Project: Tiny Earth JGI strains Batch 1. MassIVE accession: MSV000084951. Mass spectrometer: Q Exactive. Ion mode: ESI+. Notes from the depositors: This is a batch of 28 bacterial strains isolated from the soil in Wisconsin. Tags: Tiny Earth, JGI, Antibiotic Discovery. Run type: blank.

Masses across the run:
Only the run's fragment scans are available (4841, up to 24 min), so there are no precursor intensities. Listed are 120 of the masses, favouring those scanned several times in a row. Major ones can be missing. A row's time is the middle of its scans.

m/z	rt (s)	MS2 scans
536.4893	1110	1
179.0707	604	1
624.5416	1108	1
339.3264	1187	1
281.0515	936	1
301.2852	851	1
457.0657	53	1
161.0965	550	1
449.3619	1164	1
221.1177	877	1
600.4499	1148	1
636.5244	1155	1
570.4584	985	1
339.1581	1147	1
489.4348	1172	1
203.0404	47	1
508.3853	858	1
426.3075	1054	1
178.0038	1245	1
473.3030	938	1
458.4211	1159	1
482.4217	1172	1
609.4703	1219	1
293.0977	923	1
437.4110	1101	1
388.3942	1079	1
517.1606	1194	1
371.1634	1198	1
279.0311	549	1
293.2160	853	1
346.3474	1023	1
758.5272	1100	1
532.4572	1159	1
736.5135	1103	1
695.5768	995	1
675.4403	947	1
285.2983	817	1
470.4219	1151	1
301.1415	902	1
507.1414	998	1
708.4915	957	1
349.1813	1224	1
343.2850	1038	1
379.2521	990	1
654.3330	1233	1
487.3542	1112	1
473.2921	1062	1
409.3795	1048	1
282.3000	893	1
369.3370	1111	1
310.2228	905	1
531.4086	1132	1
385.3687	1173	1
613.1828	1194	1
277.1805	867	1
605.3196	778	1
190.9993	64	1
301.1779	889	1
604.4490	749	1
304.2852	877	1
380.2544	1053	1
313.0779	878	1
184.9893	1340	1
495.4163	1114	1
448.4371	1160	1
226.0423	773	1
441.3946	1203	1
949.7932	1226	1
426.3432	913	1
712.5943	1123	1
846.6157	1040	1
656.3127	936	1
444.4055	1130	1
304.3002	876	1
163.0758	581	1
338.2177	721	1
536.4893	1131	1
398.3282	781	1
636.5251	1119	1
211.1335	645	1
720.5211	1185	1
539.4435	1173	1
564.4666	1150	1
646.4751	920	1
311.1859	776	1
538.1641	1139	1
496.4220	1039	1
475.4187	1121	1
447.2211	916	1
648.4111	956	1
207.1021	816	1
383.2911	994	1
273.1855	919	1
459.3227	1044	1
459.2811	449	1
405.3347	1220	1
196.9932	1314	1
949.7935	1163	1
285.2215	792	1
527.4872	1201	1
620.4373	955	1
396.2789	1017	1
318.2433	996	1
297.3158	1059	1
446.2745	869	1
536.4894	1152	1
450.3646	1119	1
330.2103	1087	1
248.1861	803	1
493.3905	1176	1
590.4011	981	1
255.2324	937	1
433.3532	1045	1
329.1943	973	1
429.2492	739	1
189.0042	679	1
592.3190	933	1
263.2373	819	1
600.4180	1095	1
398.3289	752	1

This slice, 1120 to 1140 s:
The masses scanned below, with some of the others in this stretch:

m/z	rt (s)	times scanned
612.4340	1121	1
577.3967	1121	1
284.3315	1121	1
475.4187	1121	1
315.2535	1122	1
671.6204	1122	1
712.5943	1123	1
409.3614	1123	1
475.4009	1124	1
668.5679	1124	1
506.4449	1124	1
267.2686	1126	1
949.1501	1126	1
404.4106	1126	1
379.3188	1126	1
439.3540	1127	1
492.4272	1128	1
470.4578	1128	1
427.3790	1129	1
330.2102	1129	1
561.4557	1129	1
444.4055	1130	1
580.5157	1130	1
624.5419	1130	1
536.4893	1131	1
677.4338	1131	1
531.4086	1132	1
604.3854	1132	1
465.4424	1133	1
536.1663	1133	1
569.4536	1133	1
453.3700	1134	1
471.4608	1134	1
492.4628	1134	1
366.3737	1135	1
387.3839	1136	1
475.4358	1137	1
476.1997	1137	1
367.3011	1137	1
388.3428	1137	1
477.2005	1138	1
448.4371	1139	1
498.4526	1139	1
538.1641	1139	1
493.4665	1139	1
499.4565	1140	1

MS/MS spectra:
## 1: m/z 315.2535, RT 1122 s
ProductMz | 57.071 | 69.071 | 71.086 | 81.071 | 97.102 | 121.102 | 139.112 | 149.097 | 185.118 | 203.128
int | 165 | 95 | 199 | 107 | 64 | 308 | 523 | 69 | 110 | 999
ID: Likely formula C18H34O4 ([M+H]+, ion C18H35O4+).
Structure candidates for C18H34O4 [M+H]+, most likely first: 0.13 10-(2-ethylhexoxy)-10-oxodecanoic acid, CCCCC(CC)COC(=O)CCCCCCCCC(=O)O; 0.10 Dibutyl sebacate, CCCCOC(=O)CCCCCCCCC(=O)OCCCC; 0.05 10-octoxy-10-oxodecanoic acid, CCCCCCCCOC(=O)CCCCCCCCC(=O)O; 0.72 not listed
Peak formulas, by exact mass: 203.128: C10H19O4+; 185.118: C10H17O3+; 149.097: C10H13O+; 139.112: C9H15O+; 121.102: C9H13+; 97.102: C7H13+; 81.071: C6H9+; 71.086: C5H11+; 69.071: C5H9+; 57.071: C4H9+

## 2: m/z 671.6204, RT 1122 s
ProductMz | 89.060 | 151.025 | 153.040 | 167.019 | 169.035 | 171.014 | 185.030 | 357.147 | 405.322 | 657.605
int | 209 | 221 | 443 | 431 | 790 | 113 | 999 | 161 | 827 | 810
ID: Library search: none. Formula: undetermined. By mass alone: 89.060 C4H9O2+.

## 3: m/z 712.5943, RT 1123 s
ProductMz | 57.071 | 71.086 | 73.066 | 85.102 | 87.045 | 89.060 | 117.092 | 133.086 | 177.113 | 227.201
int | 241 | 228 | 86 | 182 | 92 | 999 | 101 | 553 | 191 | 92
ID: Likely formula C38H78O10 ([M+NH4]+, ion C38H82NO10+).
Structure candidates for C38H78O10 [M+NH4]+, most likely first: 0.14 CCCCCCCCCCCCCCCCCCCCOCCOCCOCCOCCOCCOCCOCCOCCOCCO (in silico); 0.05 CCCCCCCCCCCCCCCCCCOCCOCCOCCOCCOCCOCCOCCOCCOCCOCC; 0.03 CCCCCCCCCCCCCCCCCCOCC(C)OCC(C)OCCOCCOCCOCCOCCOCCOCCO (in silico); 0.78 not listed
Peak formulas, by exact mass: 227.201: C14H27O2+; 117.092: C6H13O2+; 87.045: C4H7O2+; 85.102: C6H13+; 73.066: C4H9O+; 71.086: C5H11+; 57.071: C4H9+

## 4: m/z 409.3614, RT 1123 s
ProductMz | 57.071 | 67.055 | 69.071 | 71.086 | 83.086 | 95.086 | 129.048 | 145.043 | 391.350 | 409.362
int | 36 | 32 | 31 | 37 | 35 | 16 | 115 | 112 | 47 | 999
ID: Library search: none. Formula: undetermined. By mass alone: 95.086 C7H11+, 83.086 C6H11+, 71.086 C5H11+, 69.071 C5H9+, 67.055 C5H7+, 57.071 C4H9+.

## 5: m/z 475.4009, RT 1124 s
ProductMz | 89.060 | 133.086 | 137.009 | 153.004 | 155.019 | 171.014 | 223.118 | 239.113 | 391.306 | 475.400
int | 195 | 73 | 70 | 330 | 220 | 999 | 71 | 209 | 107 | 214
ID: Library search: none. Formula: undetermined. By mass alone: 133.086 C6H13O3+, 89.060 C4H9O2+.

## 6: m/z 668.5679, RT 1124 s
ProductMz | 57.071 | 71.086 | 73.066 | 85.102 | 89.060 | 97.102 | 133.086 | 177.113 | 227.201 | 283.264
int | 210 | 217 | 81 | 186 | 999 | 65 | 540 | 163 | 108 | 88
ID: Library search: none. Formula: undetermined. By mass alone: 133.086 C6H13O3+, 97.102 C7H13+, 89.060 C4H9O2+, 85.102 C6H13+, 73.066 C4H9O+, 71.086 C5H11+, 57.071 C4H9+.

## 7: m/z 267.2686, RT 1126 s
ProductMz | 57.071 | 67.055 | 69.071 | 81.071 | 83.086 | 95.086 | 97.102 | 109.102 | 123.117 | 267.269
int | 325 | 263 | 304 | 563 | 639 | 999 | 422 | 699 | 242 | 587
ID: Ion formula C18H35O+; adduct and structure open.
Peak formulas, by exact mass: 267.269: precursor; 123.117: C9H15+; 109.102: C8H13+; 97.102: C7H13+; 95.086: C7H11+; 83.086: C6H11+; 81.071: C6H9+; 69.071: C5H9+; 67.055: C5H7+; 57.071: C4H9+

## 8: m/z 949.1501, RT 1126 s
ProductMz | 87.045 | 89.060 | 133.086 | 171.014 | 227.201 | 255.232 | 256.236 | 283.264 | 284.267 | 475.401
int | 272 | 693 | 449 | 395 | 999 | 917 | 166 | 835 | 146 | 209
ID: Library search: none. Formula: undetermined. By mass alone: 133.086 C6H13O3+, 89.060 C4H9O2+, 87.045 C4H7O2+.

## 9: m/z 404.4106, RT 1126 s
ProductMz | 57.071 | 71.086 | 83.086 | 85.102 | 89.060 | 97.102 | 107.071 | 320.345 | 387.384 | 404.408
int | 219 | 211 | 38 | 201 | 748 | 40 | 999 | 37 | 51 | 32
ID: [M+NH4]+ of C24H50O3; a weak lead is 2-(2-icosoxyethoxy)ethanol, CCCCCCCCCCCCCCCCCCCCOCCOCCO or something close to it.
Peak formulas, by exact mass: 404.408: precursor; 387.384: C24H51O3+ loss of NH3; 107.071: C4H11O3+; 85.102: C6H13+; 71.086: C5H11+; 57.071: C4H9+

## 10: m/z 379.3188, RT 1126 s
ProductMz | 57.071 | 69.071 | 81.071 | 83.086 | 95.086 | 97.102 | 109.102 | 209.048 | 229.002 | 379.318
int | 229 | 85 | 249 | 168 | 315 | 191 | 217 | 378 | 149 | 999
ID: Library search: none. Formula: undetermined. By mass alone: 109.102 C8H13+, 97.102 C7H13+, 95.086 C7H11+, 83.086 C6H11+, 81.071 C6H9+, 69.071 C5H9+, 57.071 C4H9+.

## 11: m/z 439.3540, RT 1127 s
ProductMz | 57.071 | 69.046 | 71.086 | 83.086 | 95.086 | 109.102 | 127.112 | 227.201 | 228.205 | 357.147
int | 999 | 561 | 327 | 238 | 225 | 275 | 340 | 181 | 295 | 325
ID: Ion formula probably C25H47N2O4+.
Peak formulas, by exact mass: 227.201: C14H27O2+; 127.112: C8H15O+; 109.102: C8H13+; 95.086: C7H11+; 83.086: C6H11+; 71.086: C5H11+; 69.046: C3H5N2+; 57.071: C4H9+

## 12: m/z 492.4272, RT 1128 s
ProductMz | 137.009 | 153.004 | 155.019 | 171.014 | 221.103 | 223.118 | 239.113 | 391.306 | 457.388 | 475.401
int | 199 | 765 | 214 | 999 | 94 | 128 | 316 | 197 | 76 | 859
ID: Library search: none. Formula: undetermined. Neutral losses: NH3 to 475.401.

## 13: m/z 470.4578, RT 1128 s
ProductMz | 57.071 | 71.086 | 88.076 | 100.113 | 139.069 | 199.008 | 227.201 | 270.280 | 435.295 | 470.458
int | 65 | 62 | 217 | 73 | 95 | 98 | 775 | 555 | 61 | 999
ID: Ion formula probably C29H60NO3+. Likely class: Fatty Acyls.
Peak formulas, by exact mass: 470.458: precursor; 270.280: C17H36NO+; 227.201: C14H27O2+; 100.113: C6H14N+; 88.076: C4H10NO+; 71.086: C5H11+; 57.071: C4H9+

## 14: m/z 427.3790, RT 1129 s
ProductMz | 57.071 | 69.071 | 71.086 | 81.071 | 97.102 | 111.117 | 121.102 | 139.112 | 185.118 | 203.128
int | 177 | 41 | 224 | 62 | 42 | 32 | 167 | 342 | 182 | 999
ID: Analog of Di(2-ethylhexyl) adipate (CCCCC(CC)COC(=O)CCCCC(=O)OCC(CC)CCCC); mass difference +56.0626, +C4H8. Ion C26H51O4+, neutral C26H50O4. Treat the relationship as a lead only.
Peak formulas, by exact mass: 203.128: C10H19O4+; 185.118: C10H17O3+; 111.117: C8H15+; 71.086: C5H11+; 69.071: C5H9+; 57.071: C4H9+

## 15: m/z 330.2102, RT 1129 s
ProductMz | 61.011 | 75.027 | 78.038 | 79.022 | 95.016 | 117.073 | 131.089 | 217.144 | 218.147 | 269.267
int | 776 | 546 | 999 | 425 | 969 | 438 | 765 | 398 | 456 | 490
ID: Ion formula probably C17H32NO3S+.
Peak formulas, by exact mass: 131.089: C7H15S+; 117.073: C6H13S+; 95.016: C2H7O2S+; 79.022: C2H7OS+; 78.038: C2H8NS+; 75.027: C3H7S+; 61.011: C2H5S+

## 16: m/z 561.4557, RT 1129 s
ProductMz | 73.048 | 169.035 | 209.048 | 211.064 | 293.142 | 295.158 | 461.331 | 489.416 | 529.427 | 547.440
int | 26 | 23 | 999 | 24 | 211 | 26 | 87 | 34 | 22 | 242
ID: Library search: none. Ranked ion formulas (unconfirmed): C32H65O5S+ 0.18.

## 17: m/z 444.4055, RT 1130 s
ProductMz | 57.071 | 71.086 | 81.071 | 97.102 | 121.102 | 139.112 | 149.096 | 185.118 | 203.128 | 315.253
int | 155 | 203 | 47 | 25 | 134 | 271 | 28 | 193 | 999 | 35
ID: Ion formula C26H54NO4+; adduct and structure open. Likely class: Fatty Acyls.
Peak formulas, by exact mass: 203.128: C10H19O4+; 185.118: C10H17O3+; 139.112: C9H15O+; 121.102: C9H13+; 81.071: C6H9+; 71.086: C5H11+; 57.071: C4H9+

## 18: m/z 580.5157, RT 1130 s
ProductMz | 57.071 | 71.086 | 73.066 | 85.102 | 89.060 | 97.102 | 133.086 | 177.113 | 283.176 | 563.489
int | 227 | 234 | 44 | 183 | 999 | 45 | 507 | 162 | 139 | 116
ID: Likely formula C32H66O7 ([M+NH4]+, ion C32H70NO7+). Likely class: Organooxygen compounds.
Structure candidates for C32H66O7 [M+NH4]+, most likely first: 0.10 CCCCCCCCCCOCCOCCOCCOCCOCCOCCOCCCCCCCCCC; 0.10 CCCCCCCCCCCCCCCCCCCCOCCOCCOCCOCCOCCOCCO (in silico); 0.80 not listed
Peak formulas, by exact mass: 563.489: C32H67O7+ loss of NH3; 283.176: C12H27O7+; 97.102: C7H13+; 85.102: C6H13+; 73.066: C4H9O+; 71.086: C5H11+; 57.071: C4H9+

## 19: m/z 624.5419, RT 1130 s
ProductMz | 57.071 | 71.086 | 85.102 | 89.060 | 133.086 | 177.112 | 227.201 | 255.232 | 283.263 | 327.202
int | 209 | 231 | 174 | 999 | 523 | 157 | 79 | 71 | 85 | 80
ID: Ion formula probably C34H74NO8+.
Structure candidates for C34H70O8 [M+NH4]+, most likely first: 0.30 CCCCCCCCCCOCCOCCOCCOCCOCCOCCOCCOCCCCCCCCCC; 0.06 CC(C)CCCC(C)CCCC(C)CCCC(C)CCOCCOCCOCCOCCOCCOCCOCCO; 0.06 CCCCCCCCCCCCCCCCCCCCOCCOCCOCCOCCOCCOCCOCCO (in silico); 0.58 not listed
Peak formulas, by exact mass: 327.202: C14H31O8+; 283.263: C18H35O2+; 255.232: C16H31O2+; 227.201: C14H27O2+; 85.102: C6H13+; 71.086: C5H11+; 57.071: C4H9+

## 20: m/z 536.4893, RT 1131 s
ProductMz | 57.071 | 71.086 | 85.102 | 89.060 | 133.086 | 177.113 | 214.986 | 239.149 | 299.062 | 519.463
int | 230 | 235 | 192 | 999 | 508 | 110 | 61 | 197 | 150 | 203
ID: Likely formula C30H62O6 ([M+NH4]+, ion C30H66NO6+).
Structure candidates for C30H62O6 [M+NH4]+, most likely first: 0.25 CCCCCCCCCCOCCOCCOCCOCCOCCOCCCCCCCCCC; 0.10 CCCCCCCCCCCCCCCCCCCCOCCOCCOCCOCCOCCO (in silico); 0.65 not listed
Peak formulas, by exact mass: 519.463: C30H63O6+ loss of NH3; 239.149: C10H23O6+; 85.102: C6H13+; 71.086: C5H11+; 57.071: C4H9+

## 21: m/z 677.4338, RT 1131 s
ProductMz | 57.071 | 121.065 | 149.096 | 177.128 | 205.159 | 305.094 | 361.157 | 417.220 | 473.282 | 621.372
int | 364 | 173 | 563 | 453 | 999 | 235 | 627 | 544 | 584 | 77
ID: Likely formula C42H61O5P ([M+H]+, ion C42H62O5P+).
Structure candidates for C42H61O5P [M+H]+, most likely first: 0.18 Cc1cc(CCCOP2(=O)Oc3c(cc(C(C)(C)C)cc3C(C)(C)C)-c3cc(C(C)(C)C)cc(C(C)(C)C)c3O2)cc(C(C)(C)C)c1O; 0.82 not listed
Peak formulas, by exact mass: 621.372: C38H54O5P+ loss of C4H8; 473.282: C28H42O4P+; 417.220: C24H34O4P+; 361.157: C20H26O4P+; 305.094: C16H18O4P+; 205.159: C14H21O+; 177.128: C12H17O+; 149.096: C10H13O+; 121.065: C8H9O+; 57.071: C4H9+

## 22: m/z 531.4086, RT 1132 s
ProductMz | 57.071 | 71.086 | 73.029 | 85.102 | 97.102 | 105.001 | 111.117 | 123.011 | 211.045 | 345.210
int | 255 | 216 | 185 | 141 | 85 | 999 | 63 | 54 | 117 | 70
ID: [M+H]+ of C30H58O5S; probably CCCCCCCCCCCCOC(=O)CCSCCC(=O)OCCCCCCC(O)CCCCC or a near isomer.
Peak formulas, by exact mass: 345.210: C18H33O4S+; 123.011: C3H7O3S+; 111.117: C8H15+; 105.001: C3H5O2S+; 97.102: C7H13+; 85.102: C6H13+; 73.029: C3H5O2+; 71.086: C5H11+; 57.071: C4H9+

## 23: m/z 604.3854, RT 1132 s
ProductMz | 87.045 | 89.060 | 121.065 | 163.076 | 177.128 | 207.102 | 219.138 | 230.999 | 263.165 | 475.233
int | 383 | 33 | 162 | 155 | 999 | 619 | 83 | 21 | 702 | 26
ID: [M+NH4]+ of C34H50O8, probably Cc1cc(CCC(=O)OCCOCCOCCOC(=O)CCc2cc(C)c(O)c(C(C)(C)C)c2)cc(C(C)(C)C)c1O. Likely class: Benzene and substituted derivatives.
Structure candidates for C34H50O8 [M+NH4]+, most likely first: 0.72 Cc1cc(CCC(=O)OCCOCCOCCOC(=O)CCc2cc(C)c(O)c(C(C)(C)C)c2)cc(C(C)(C)C)c1O; 0.28 not listed
Peak formulas, by exact mass: 263.165: C16H23O3+ from *CCOC(=O)CCc1cc(C)c(O)c(C(C)(C)C)c1; 219.138: C14H19O2+ from *C(=O)CCc1cc(C)c(O)c(C(C)(C)C)c1; 207.102: C12H15O3+; 177.128: C12H17O+ from *Cc1cc(C)c(O)c(C(C)(C)C)c1; 163.076: C10H11O2+; 121.065: C8H9O+; 87.045: C4H7O2+

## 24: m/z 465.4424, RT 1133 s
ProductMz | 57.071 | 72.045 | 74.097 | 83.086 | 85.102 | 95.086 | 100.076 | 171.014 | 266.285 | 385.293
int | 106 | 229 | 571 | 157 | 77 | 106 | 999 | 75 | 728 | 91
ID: Ion formula probably C29H57N2O2+.
Peak formulas, by exact mass: 266.285: C18H36N+; 100.076: C5H10NO+; 95.086: C7H11+; 85.102: C6H13+; 83.086: C6H11+; 74.097: C4H12N+; 72.045: C3H6NO+; 57.071: C4H9+

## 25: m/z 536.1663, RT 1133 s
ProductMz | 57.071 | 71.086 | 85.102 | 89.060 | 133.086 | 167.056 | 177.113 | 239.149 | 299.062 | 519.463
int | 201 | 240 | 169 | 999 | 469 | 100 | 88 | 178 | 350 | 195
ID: Likely siloxane background ion. This scan alone may not settle the call.

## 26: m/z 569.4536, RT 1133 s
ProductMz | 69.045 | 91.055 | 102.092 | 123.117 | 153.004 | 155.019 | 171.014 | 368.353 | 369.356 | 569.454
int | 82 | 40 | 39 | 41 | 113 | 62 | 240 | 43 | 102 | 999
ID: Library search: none. Formula: undetermined. By mass alone: 123.117 C9H15+, 102.092 C5H12NO+, 91.055 C7H7+, 69.045 C3H5N2+.

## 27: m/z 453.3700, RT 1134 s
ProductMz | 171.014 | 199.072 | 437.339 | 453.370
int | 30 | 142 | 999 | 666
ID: Formula only (level 4): C26H48N2O4, [M+H]+.
Peak formulas, by exact mass: 453.370: precursor; 437.339: C25H45N2O4+ loss of CH4; 199.072: C8H11N2O4+

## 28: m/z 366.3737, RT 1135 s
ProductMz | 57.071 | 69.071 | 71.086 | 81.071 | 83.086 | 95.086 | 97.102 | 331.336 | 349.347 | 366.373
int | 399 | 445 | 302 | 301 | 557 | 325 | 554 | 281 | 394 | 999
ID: Likely formula C24H47NO ([M+H]+, ion C24H48NO+).
Peak formulas, by exact mass: 366.373: precursor; 349.347: C24H45O+ loss of NH3; 331.336: C24H43+ loss of H2O + NH3; 97.102: C7H13+; 95.086: C7H11+; 83.086: C6H11+; 81.071: C6H9+; 71.086: C5H11+; 69.071: C5H9+; 57.071: C4H9+

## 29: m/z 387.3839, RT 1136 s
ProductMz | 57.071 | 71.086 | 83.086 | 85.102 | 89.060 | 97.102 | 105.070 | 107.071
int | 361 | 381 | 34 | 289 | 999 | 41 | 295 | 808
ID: [M+H]+ of C24H50O3; a weak lead is 2-(2-icosoxyethoxy)ethanol, CCCCCCCCCCCCCCCCCCCCOCCOCCO or something close to it. Likely class: Organooxygen compounds.
Peak formulas, by exact mass: 107.071: C4H11O3+; 97.102: C7H13+; 85.102: C6H13+; 71.086: C5H11+; 57.071: C4H9+

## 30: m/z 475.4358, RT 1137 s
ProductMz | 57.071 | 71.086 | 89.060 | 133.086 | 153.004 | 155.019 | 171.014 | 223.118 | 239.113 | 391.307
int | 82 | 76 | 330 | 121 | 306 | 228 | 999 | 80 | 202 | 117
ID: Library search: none. Formula: undetermined. By mass alone: 133.086 C6H13O3+, 89.060 C4H9O2+, 71.086 C5H11+, 57.071 C4H9+.

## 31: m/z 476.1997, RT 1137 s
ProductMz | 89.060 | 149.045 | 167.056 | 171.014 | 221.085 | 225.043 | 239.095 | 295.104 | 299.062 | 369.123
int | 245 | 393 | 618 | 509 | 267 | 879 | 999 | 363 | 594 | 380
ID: Likely siloxane background ion.

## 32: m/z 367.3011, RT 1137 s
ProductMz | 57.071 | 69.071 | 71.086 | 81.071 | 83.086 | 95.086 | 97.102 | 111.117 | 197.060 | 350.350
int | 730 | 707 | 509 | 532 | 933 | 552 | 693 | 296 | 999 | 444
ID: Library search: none. Formula: undetermined. By mass alone: 111.117 C8H15+, 97.102 C7H13+, 95.086 C7H11+, 83.086 C6H11+, 81.071 C6H9+, 71.086 C5H11+, 69.071 C5H9+, 57.071 C4H9+.

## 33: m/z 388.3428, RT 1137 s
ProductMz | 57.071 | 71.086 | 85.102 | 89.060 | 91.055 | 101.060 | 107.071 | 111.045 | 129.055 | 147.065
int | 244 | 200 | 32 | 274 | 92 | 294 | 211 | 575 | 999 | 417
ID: Best structure, with high confidence: Di(2-ethylhexyl) adipate, CCCCC(CC)COC(=O)CCCCC(=O)OCC(CC)CCCC (C22H42O4, [M+NH4]+). Likely class: Fatty Acyls.
Structure candidates for C22H42O4 [M+NH4]+, most likely first: 0.90 Di(2-ethylhexyl) adipate, CCCCC(CC)COC(=O)CCCCC(=O)OCC(CC)CCCC; 0.10 not listed
Peak formulas, by exact mass: 147.065: C6H11O4+; 129.055: C6H9O3+; 111.045: C6H7O2+; 107.071: C4H11O3+; 101.060: C5H9O2+; 91.055: C7H7+; 71.086: C5H11+; 57.071: C4H9+ from *CCCC

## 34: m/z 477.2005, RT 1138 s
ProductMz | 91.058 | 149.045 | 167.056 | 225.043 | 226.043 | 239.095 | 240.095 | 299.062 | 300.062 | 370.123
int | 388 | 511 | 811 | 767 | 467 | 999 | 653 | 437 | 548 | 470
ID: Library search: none. Formula: undetermined. By mass alone: 149.045 C5H9O5+.

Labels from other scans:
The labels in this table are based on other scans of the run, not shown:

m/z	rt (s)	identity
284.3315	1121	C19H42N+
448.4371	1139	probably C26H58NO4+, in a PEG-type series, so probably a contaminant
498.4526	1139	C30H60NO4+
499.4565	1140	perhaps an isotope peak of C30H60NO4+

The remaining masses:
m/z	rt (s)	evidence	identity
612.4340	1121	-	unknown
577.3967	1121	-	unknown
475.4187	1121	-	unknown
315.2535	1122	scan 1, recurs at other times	probably C18H34O4 [M+H]+ (perhaps background, or a peak's tail)
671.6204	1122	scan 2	unknown
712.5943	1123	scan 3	probably C38H78O10 [M+NH4]+, in a PEG-type series, so probably a contaminant
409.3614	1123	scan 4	unknown
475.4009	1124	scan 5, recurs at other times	unknown (perhaps background, or a peak's tail)
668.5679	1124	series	likely an ethoxylated polymer, one of a series 44.026 Da apart in neutral mass
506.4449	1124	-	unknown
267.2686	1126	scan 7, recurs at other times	C18H35O+ (perhaps background, or a peak's tail)
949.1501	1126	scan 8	unknown
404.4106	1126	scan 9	tentatively 2-(2-icosoxyethoxy)ethanol or an isomer, C24H50O3 [M+NH4]+, usually a lab contaminant
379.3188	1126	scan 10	unknown
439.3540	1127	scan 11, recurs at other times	tentatively C25H47N2O4+ (perhaps background, or a peak's tail)
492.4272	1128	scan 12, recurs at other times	unknown (perhaps background, or a peak's tail)
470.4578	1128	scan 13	tentatively C29H60NO3+
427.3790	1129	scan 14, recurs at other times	C26H51O4+ (perhaps background, or a peak's tail)
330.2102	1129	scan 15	tentatively C17H32NO3S+
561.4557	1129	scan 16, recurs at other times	unknown (perhaps background, or a peak's tail)
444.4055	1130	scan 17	C26H54NO4+
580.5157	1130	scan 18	probably C32H66O7 [M+NH4]+, in a PEG-type series, so probably a contaminant
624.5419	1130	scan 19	tentatively C34H74NO8+, in a PEG-type series, so probably a contaminant
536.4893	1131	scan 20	probably C30H62O6 [M+NH4]+, in a PEG-type series, so probably a contaminant
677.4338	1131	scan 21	probably C42H61O5P [M+H]+
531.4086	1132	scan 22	likely CCCCCCCCCCCCOC(=O)CCSCCC(=O)OCCCCCCC(O)CCCCC or an isomer, C30H58O5S [M+H]+, usually a lab contaminant
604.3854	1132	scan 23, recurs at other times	likely Cc1cc(CCC(=O)OCCOCCOCCOC(=O)CCc2cc(C)c(O)c(C(C)(C)C)c2)cc(C(C)(C)C)c1O, C34H50O8 [M+NH4]+, usually a lab contaminant (perhaps background, or a peak's tail)
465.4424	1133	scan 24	tentatively C29H57N2O2+
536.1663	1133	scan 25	probably a siloxane background ion
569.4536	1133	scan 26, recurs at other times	unknown (perhaps background, or a peak's tail)
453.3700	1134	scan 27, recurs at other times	probably C26H48N2O4 [M+H]+ (perhaps background, or a peak's tail)
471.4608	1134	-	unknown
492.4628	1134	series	likely an ethoxylated polymer, one of a series 44.026 Da apart in neutral mass
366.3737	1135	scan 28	probably C24H47NO [M+H]+
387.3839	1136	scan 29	tentatively 2-(2-icosoxyethoxy)ethanol or an isomer, C24H50O3 [M+H]+, usually a lab contaminant
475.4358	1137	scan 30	unknown
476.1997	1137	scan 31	probably a siloxane background ion
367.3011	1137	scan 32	unknown
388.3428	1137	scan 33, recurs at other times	Di(2-ethylhexyl) adipate, C22H42O4 [M+NH4]+, usually a lab contaminant (perhaps background, or a peak's tail)
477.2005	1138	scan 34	unknown
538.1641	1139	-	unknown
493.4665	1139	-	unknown